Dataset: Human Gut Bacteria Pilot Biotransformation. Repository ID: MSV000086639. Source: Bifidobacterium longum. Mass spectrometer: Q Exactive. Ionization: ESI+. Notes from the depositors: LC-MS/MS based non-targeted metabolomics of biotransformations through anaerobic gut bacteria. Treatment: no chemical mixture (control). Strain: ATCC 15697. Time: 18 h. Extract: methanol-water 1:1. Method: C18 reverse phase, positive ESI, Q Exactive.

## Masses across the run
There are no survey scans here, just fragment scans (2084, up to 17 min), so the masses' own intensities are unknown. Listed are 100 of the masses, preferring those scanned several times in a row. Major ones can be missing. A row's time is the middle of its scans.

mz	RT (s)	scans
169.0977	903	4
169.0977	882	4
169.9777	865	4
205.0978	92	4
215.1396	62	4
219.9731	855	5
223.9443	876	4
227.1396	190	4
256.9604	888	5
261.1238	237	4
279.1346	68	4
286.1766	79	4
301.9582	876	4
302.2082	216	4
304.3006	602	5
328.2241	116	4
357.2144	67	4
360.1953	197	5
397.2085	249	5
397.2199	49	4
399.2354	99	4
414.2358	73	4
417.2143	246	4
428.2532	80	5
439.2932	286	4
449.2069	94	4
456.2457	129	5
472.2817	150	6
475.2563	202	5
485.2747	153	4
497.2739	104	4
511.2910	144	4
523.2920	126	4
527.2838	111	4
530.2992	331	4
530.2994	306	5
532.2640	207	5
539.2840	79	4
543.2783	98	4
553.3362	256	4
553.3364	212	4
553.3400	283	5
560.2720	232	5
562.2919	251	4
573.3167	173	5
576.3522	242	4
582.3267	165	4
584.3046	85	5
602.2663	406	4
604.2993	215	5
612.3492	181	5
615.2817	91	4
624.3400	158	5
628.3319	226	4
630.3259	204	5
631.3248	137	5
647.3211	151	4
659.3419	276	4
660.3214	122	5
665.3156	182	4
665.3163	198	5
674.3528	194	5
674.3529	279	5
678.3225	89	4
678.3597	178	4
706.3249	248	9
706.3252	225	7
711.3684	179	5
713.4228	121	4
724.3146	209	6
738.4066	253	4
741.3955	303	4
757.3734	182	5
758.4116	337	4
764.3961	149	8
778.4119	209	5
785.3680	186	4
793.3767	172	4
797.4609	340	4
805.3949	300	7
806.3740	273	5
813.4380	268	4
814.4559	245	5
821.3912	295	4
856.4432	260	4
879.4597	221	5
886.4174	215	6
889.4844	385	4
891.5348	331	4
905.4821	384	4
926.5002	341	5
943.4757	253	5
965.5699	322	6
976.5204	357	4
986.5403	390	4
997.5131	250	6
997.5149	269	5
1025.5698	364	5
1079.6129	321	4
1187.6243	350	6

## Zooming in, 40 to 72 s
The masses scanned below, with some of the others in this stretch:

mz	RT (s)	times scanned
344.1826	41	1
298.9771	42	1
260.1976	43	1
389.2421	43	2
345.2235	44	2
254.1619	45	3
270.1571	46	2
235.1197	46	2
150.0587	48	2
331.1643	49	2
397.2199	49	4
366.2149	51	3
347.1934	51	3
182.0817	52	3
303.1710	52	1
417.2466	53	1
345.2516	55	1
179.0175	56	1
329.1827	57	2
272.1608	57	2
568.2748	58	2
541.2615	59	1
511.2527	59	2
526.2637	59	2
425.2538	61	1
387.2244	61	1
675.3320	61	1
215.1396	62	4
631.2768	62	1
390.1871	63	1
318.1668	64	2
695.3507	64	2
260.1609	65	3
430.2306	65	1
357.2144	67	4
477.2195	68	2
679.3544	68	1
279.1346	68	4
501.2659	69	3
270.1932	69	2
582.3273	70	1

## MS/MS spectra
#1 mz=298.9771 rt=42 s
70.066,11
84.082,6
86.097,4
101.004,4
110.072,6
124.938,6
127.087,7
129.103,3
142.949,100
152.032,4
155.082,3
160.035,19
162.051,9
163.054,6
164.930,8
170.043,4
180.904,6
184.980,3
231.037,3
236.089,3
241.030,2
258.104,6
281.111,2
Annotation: Fragments with one fitting formula: 84.082 C5H10N+, 70.066 C4H8N+.

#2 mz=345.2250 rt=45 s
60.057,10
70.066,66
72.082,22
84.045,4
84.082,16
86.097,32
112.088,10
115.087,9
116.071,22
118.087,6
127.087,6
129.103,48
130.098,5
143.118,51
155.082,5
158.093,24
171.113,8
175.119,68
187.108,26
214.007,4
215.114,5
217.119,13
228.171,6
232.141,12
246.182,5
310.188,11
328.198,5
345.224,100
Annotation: Level 3: related to the [M+H]+ ion of leucylleucylarginine, CC(C)CC(N)C(=O)NC(CC(C)C)C(=O)NC(CCCN=C(N)N)C(=O)O, with -C4H8 (-56.0626 Da). Ion C14H29N6O4+, neutral C14H28N6O4. Treat the relationship as a lead only.
Peaks: 345.224: C14H29N6O4+ precursor | 328.198: C14H26N5O4+ loss of NH3 | 310.188: C14H24N5O3+ loss of H2O + NH3 | 232.141: C8H18N5O3+ | 228.171: C11H22N3O2+ | 217.119: C9H17N2O4+ | 215.114: C8H15N4O3+ | 187.108: C8H15N2O3+ | 175.119: C6H15N4O2+ | 171.113: C8H15N2O2+ | 158.093: C6H12N3O2+ | 143.118: C7H15N2O+ | 130.098: C5H12N3O+ | 129.103: C6H13N2O+ | 116.071: C5H10NO2+ | 115.087: C5H11N2O+ | 112.088: C5H10N3+ | 86.097: C5H12N+ | 84.082: C5H10N+ | 84.045: C4H6NO+ | 72.082: C4H10N+ | 70.066: C4H8N+

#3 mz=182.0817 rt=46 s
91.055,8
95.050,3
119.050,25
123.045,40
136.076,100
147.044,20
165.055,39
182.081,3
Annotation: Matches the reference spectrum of Tyrosine. Formula C9H11NO3, ion [M+H]+, structure NC(Cc1ccc(O)cc1)C(=O)O.
Peaks: 182.081: C9H12NO3+ precursor | 165.055: C9H9O3+ loss of NH3 | 147.044: C9H7O2+ loss of H2O + NH3 | 136.076: C8H10NO+ loss of CH2O2 | 123.045: C7H7O2+ loss of C2H5NO | 119.050: C8H7O+ loss of CH5NO2 | 95.050: C6H7O+ loss of C3H5NO2 | 91.055: C7H7+ loss of C2H5NO3

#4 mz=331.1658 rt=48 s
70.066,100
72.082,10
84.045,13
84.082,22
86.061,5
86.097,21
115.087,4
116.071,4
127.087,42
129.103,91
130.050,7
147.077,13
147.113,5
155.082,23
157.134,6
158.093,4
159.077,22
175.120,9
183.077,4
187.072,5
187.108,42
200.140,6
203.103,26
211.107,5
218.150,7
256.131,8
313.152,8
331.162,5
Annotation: C18H23N2O4+ fits the precursor's mass; [M+H]+ of C18H22N2O4. Structure not assigned.
Peaks: 203.103: C8H15N2O4+ | 187.108: C8H15N2O3+ | 187.072: C7H11N2O4+ | 183.077: C8H11N2O3+ | 159.077: C6H11N2O3+ | 157.134: C8H17N2O+ | 155.082: C7H11N2O2+ | 147.113: C6H15N2O2+ | 147.077: C5H11N2O3+ | 130.050: C5H8NO3+ | 129.103: C6H13N2O+ | 127.087: C6H11N2O+ | 116.071: C5H10NO2+ | 86.097: C5H12N+ | 86.061: C4H8NO+ | 84.082: C5H10N+ | 84.045: C4H6NO+ | 72.082: C4H10N+ | 70.066: C4H8N+

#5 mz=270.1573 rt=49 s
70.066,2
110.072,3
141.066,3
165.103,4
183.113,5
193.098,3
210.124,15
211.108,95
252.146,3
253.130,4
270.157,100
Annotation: C11H20N5O3+; most likely C11H19N5O3 as [M+H]+. No structure assigned. (p = 0.99). Likely class: Carboxylic acids and derivatives.
Peaks: 270.157: C11H20N5O3+ precursor | 253.130: C11H17N4O3+ loss of NH3 | 211.108: C10H15N2O3+ loss of CH5N3 | 210.124: C10H16N3O2+ loss of CH4N2O | 183.113: C9H15N2O2+ loss of C2H5N3O | 165.103: C9H13N2O+

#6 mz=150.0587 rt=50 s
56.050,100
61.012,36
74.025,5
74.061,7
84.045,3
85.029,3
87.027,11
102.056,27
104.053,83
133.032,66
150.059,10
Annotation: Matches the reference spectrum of Methionine. Formula C5H11NO2S, ion [M+H]+, structure CSCCC(N)C(=O)O.
Peaks: 150.059: C5H12NO2S+ precursor | 133.032: C5H9O2S+ loss of NH3 | 104.053: C4H10NS+ loss of CH2O2 | 102.056: C4H8NO2+ loss of CH4S | 87.027: C4H7S+ loss of CH5NO2 | 85.029: C4H5O2+ | 84.045: C4H6NO+ | 74.061: C3H8NO+ loss of C2H4OS | 74.025: C2H4NO2+ loss of C3H8S | 61.012: C2H5S+ loss of C3H7NO2 | 56.050: C3H6N+ loss of C2H6O2S

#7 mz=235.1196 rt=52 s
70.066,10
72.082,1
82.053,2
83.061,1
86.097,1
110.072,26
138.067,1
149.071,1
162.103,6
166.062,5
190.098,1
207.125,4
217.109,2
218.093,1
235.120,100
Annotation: C11H14N4O2, seen as [M+H]+. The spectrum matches Cyclo(his-pro), O=C1NC(Cc2cnc[nH]2)C(=O)N2CCCC12 (MSI level 2).
Peaks: 235.120: C11H15N4O2+ precursor | 217.109: C11H13N4O+ loss of H2O | 207.125: C10H15N4O+ loss of CO | 190.098: C10H12N3O+ loss of CH3NO | 166.062: C7H8N3O2+ loss of C4H7N | 162.103: C9H12N3+ loss of C2H3NO2 | 138.067: C6H8N3O+ loss of C5H7NO | 110.072: C5H8N3+ | 70.066: C4H8N+

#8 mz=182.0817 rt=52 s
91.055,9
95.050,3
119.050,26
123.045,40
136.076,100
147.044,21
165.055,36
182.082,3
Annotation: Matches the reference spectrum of Tyrosine. Formula C9H11NO3, ion [M+H]+, structure NC(Cc1ccc(O)cc1)C(=O)O.
Peaks: 182.082: C9H12NO3+ precursor | 165.055: C9H9O3+ loss of NH3 | 147.044: C9H7O2+ loss of H2O + NH3 | 136.076: C8H10NO+ loss of CH2O2 | 123.045: C7H7O2+ loss of C2H5NO | 119.050: C8H7O+ loss of CH5NO2 | 95.050: C6H7O+ loss of C3H5NO2 | 91.055: C7H7+ loss of C2H5NO3

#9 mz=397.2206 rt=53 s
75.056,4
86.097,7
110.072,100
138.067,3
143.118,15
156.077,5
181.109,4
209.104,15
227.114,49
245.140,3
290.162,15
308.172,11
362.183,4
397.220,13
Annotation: C17H29N6O5+; most likely C17H28N6O5 as [M+H]+. No structure assigned. (p = 1.00).
Structure candidates for C17H28N6O5 [M+H]+, most likely first: 0.12 CC(C)CC(NC(=O)CN)C(=O)NC(Cc1cnc[nH]1)C(=O)NC(C)C(=O)O (in silico) | 0.10 CCC(C)C(NC(=O)CN)C(=O)NC(Cc1cnc[nH]1)C(=O)NC(C)C(=O)O (in silico) | 0.78 something else
Peaks: 397.220: C17H29N6O5+ precursor | 308.172: C14H22N5O3+ loss of C3H7NO2 | 290.162: C14H20N5O2+ | 227.114: C9H15N4O3+ | 209.104: C9H13N4O2+ | 156.077: C6H10N3O2+ | 143.118: C7H15N2O+ | 110.072: C5H8N3+ | 86.097: C5H12N+

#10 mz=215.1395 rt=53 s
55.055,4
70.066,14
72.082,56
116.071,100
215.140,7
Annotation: The ion is C10H19N2O3+. May be an in-source fragment. (p = 1.00).
Peaks: 215.140: C10H19N2O3+ precursor | 116.071: C5H10NO2+ loss of C5H9NO | 72.082: C4H10N+ | 70.066: C4H8N+

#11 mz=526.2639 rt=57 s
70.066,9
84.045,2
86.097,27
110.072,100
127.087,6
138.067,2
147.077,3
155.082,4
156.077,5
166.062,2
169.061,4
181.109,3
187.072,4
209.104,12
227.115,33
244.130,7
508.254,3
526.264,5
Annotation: C22H36N7O8+; most likely C22H35N7O8 as [M+H]+. No structure assigned. (p = 0.99).
Structure candidates for C22H35N7O8 [M+H]+, most likely first: 0.14 CCC(C)C(NC(=O)CNC(=O)C(N)CCC(=O)O)C(=O)NC(Cc1cnc[nH]1)C(=O)NC(C)C(=O)O (in silico) | 0.08 CC(C)CC(NC(=O)CNC(=O)C(N)CCC(=O)O)C(=O)NC(Cc1cnc[nH]1)C(=O)NC(C)C(=O)O | 0.78 something else
Peaks: 526.264: C22H36N7O8+ precursor | 244.130: C10H18N3O4+ | 227.115: C9H15N4O3+ | 209.104: C9H13N4O2+ | 169.061: C7H9N2O3+ | 156.077: C6H10N3O2+ | 127.087: C6H11N2O+ | 110.072: C5H8N3+ | 86.097: C5H12N+ | 70.066: C4H8N+

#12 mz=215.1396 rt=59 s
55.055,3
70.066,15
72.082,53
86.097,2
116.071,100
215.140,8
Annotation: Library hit: Valylproline; C10H18N2O3; [M+H]+; CC(C)C(N)C(=O)N1CCCC1C(=O)O.
Peaks: 215.140: C10H19N2O3+ precursor | 116.071: C5H10NO2+ loss of C5H9NO | 86.097: C5H12N+ | 72.082: C4H10N+ valine immonium | 70.066: C4H8N+ pyrrolinium (proline/pyrrolidine immonium) | 55.055: C4H7+

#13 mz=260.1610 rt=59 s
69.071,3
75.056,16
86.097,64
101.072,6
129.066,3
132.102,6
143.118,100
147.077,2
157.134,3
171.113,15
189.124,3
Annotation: C11H22N3O4+; most likely C11H21N3O4 as [M+H]+. No structure assigned. (p = 1.00).
Structure candidates for C11H21N3O4 [M+H]+, most likely first: 0.22 Gly-Ile-Ala, CCC(C)C(NC(=O)CN)C(=O)NC(C)C(=O)O | 0.06 Gly-Leu-Ala, CC(C)CC(NC(=O)CN)C(=O)NC(C)C(=O)O | 0.05 Gly-Ala-Ile, CCC(C)C(NC(=O)C(C)NC(=O)CN)C(=O)O | 0.67 something else
Peaks: 171.113: C8H15N2O2+ loss of C3H7NO2 | 143.118: C7H15N2O+ | 132.102: C6H14NO2+ | 101.072: C4H9N2O+ | 86.097: C5H12N+ | 75.056: C2H7N2O+

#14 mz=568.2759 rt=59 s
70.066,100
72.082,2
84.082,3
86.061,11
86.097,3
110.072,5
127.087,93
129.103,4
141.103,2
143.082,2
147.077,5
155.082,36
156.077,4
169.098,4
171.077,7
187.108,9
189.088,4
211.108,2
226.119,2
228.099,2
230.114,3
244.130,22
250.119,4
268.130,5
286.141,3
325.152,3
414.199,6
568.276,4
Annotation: C24H38N7O9+; most likely C24H37N7O9 as [M+H]+. No structure assigned. (p = 0.97).
Structure candidates for C24H37N7O9 [M+H]+, most likely first: 0.18 CC(NC(=O)C1CCCN1C(=O)CNC(=O)C1CC(O)CN1C(=O)C1CCCN1C(=O)CN)C(=O)NCC(=O)O (in silico) | 0.82 something else
Peaks: 568.276: C24H38N7O9+ precursor | 414.199: C17H28N5O7+ | 268.130: C12H18N3O4+ | 250.119: C12H16N3O3+ | 244.130: C10H18N3O4+ | 187.108: C8H15N2O3+ | 171.077: C7H11N2O3+ | 155.082: C7H11N2O2+ | 147.077: C5H11N2O3+ | 129.103: C6H13N2O+ | 127.087: C6H11N2O+ | 110.072: C5H8N3+ | 86.061: C4H8NO+ | 70.066: C4H8N+

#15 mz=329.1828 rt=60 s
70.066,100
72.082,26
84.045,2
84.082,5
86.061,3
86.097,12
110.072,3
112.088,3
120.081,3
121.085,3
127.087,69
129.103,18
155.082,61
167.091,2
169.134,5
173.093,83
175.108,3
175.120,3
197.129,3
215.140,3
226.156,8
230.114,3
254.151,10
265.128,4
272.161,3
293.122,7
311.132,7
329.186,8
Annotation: C14H25N4O5+; most likely C14H24N4O5 as [M+H]+. No structure assigned. (p = 0.97).
Structure candidates for C14H24N4O5 [M+H]+, most likely first: 0.20 CC(C)C(NC(=O)C1CCCN1C(=O)CN)C(=O)NCC(=O)O (in silico) | 0.80 something else
Peaks: 329.186: C14H25N4O5+ precursor | 254.151: C12H20N3O3+ loss of C2H5NO2 | 226.156: C11H20N3O2+ | 173.093: C7H13N2O3+ | 169.134: C9H17N2O+ | 155.082: C7H11N2O2+ | 129.103: C6H13N2O+ | 127.087: C6H11N2O+ | 86.097: C5H12N+ | 84.082: C5H10N+ | 72.082: C4H10N+ | 70.066: C4H8N+

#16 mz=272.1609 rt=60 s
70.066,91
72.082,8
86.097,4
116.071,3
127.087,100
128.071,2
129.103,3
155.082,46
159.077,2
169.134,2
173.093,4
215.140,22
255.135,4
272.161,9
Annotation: The ion is C12H22N3O4+. (p = 1.00). Likely class: Polypeptides. May be an in-source fragment.
Peaks: 272.161: C12H22N3O4+ precursor | 215.140: C10H19N2O3+ loss of C2H3NO | 155.082: C7H11N2O2+ | 127.087: C6H11N2O+ | 86.097: C5H12N+ | 72.082: C4H10N+ | 70.066: C4H8N+

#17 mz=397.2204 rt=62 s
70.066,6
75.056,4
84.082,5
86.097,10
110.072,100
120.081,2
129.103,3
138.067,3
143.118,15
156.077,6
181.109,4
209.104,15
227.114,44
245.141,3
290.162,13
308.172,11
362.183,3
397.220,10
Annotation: C17H29N6O5+; most likely C17H28N6O5 as [M+H]+. No structure assigned. (p = 1.00).
Structure candidates for C17H28N6O5 [M+H]+, most likely first: 0.12 CC(C)CC(NC(=O)CN)C(=O)NC(Cc1cnc[nH]1)C(=O)NC(C)C(=O)O (in silico) | 0.10 CCC(C)C(NC(=O)CN)C(=O)NC(Cc1cnc[nH]1)C(=O)NC(C)C(=O)O (in silico) | 0.78 something else
Peaks: 397.220: C17H29N6O5+ precursor | 308.172: C14H22N5O3+ loss of C3H7NO2 | 290.162: C14H20N5O2+ | 227.114: C9H15N4O3+ | 209.104: C9H13N4O2+ | 156.077: C6H10N3O2+ | 143.118: C7H15N2O+ | 110.072: C5H8N3+ | 86.097: C5H12N+ | 84.082: C5H10N+ | 70.066: C4H8N+

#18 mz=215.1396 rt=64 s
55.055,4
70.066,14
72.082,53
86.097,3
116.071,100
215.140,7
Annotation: Valylproline, C10H18N2O3, [M+H]+, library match (level 2). SMILES C(C)(C)C(N)C(=O)N1CCCC1C(=O)O.
Peaks: 215.140: C10H19N2O3+ precursor | 116.071: C5H10NO2+ loss of C5H9NO | 86.097: C5H12N+ | 72.082: C4H10N+ valine immonium | 70.066: C4H8N+ pyrrolinium (proline/pyrrolidine immonium) | 55.055: C4H7+

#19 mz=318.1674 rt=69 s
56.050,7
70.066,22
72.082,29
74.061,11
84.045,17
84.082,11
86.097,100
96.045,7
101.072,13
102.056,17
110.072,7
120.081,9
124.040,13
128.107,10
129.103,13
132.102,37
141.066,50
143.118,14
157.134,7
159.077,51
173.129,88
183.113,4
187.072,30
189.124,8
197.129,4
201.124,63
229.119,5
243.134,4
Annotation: C13H24N3O6+; most likely C13H23N3O6 as [M+H]+. No structure assigned. (p = 0.98).
Peaks: 243.134: C11H19N2O4+ loss of C2H5NO2 | 229.119: C10H17N2O4+ loss of C3H7NO2 | 201.124: C9H17N2O3+ | 197.129: C10H17N2O2+ | 189.124: C8H17N2O3+ | 187.072: C7H11N2O4+ | 183.113: C9H15N2O2+ | 173.129: C8H17N2O2+ | 159.077: C6H11N2O3+ | 157.134: C8H17N2O+ | 143.118: C7H15N2O+ | 141.066: C6H9N2O2+ | 132.102: C6H14NO2+ | 129.103: C6H13N2O+ | 128.107: C7H14NO+ | 124.040: C6H6NO2+ | 120.081: C8H10N+ | 110.072: C5H8N3+ | 102.056: C4H8NO2+ | 101.072: C4H9N2O+ | 96.045: C5H6NO+ | 86.097: C5H12N+ | 84.082: C5H10N+ | 84.045: C4H6NO+ | 74.061: C3H8NO+ | 72.082: C4H10N+ | 70.066: C4H8N+ | 56.050: C3H6N+

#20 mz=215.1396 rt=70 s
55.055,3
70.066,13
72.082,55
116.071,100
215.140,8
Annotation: The ion is C10H19N2O3+. (p = 1.00). Likely class: Carboxylic acids and derivatives. May be an in-source fragment.
Peaks: 215.140: C10H19N2O3+ precursor | 116.071: C5H10NO2+ loss of C5H9NO | 72.082: C4H10N+ | 70.066: C4H8N+

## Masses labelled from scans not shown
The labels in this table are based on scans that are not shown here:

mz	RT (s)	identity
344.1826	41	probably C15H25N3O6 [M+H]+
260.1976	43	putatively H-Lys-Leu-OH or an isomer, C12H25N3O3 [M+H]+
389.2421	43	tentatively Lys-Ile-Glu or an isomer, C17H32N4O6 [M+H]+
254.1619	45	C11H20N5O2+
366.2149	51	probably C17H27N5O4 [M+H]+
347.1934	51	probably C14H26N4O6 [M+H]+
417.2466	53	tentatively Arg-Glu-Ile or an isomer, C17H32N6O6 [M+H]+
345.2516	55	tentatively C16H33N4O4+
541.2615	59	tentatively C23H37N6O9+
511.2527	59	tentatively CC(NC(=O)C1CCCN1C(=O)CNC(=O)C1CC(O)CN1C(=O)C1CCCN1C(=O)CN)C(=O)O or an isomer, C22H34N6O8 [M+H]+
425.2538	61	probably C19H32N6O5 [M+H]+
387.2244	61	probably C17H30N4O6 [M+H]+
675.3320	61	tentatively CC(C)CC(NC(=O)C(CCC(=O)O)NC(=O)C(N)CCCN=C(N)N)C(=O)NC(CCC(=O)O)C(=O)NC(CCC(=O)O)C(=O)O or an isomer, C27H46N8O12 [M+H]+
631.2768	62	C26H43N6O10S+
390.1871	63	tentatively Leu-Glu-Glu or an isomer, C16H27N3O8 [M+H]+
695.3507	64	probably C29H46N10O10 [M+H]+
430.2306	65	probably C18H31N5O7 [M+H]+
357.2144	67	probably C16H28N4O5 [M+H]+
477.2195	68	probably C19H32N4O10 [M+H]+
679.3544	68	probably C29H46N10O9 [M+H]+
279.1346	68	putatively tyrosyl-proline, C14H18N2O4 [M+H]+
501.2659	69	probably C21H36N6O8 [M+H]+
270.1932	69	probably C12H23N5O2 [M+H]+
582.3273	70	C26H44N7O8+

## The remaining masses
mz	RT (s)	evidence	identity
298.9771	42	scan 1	unknown
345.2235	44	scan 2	probably C14H28N6O4 [M+H]+
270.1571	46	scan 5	probably C11H19N5O3 [M+H]+
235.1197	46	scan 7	putatively Cyclo(his-pro), C11H14N4O2 [M+H]+
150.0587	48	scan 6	putatively Methionine, C5H11NO2S [M+H]+
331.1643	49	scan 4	probably C18H22N2O4 [M+H]+
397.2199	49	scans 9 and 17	probably C17H28N6O5 [M+H]+
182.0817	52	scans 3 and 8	putatively Tyrosine, C9H11NO3 [M+H]+
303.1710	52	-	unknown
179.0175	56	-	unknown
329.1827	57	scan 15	probably C14H24N4O5 [M+H]+
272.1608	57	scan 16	C12H22N3O4+
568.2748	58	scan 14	probably C24H37N7O9 [M+H]+
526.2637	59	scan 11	probably C22H35N7O8 [M+H]+
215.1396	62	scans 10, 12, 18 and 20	putatively Valylproline, C10H18N2O3 [M+H]+
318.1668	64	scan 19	probably C13H23N3O6 [M+H]+
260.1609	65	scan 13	probably C11H21N3O4 [M+H]+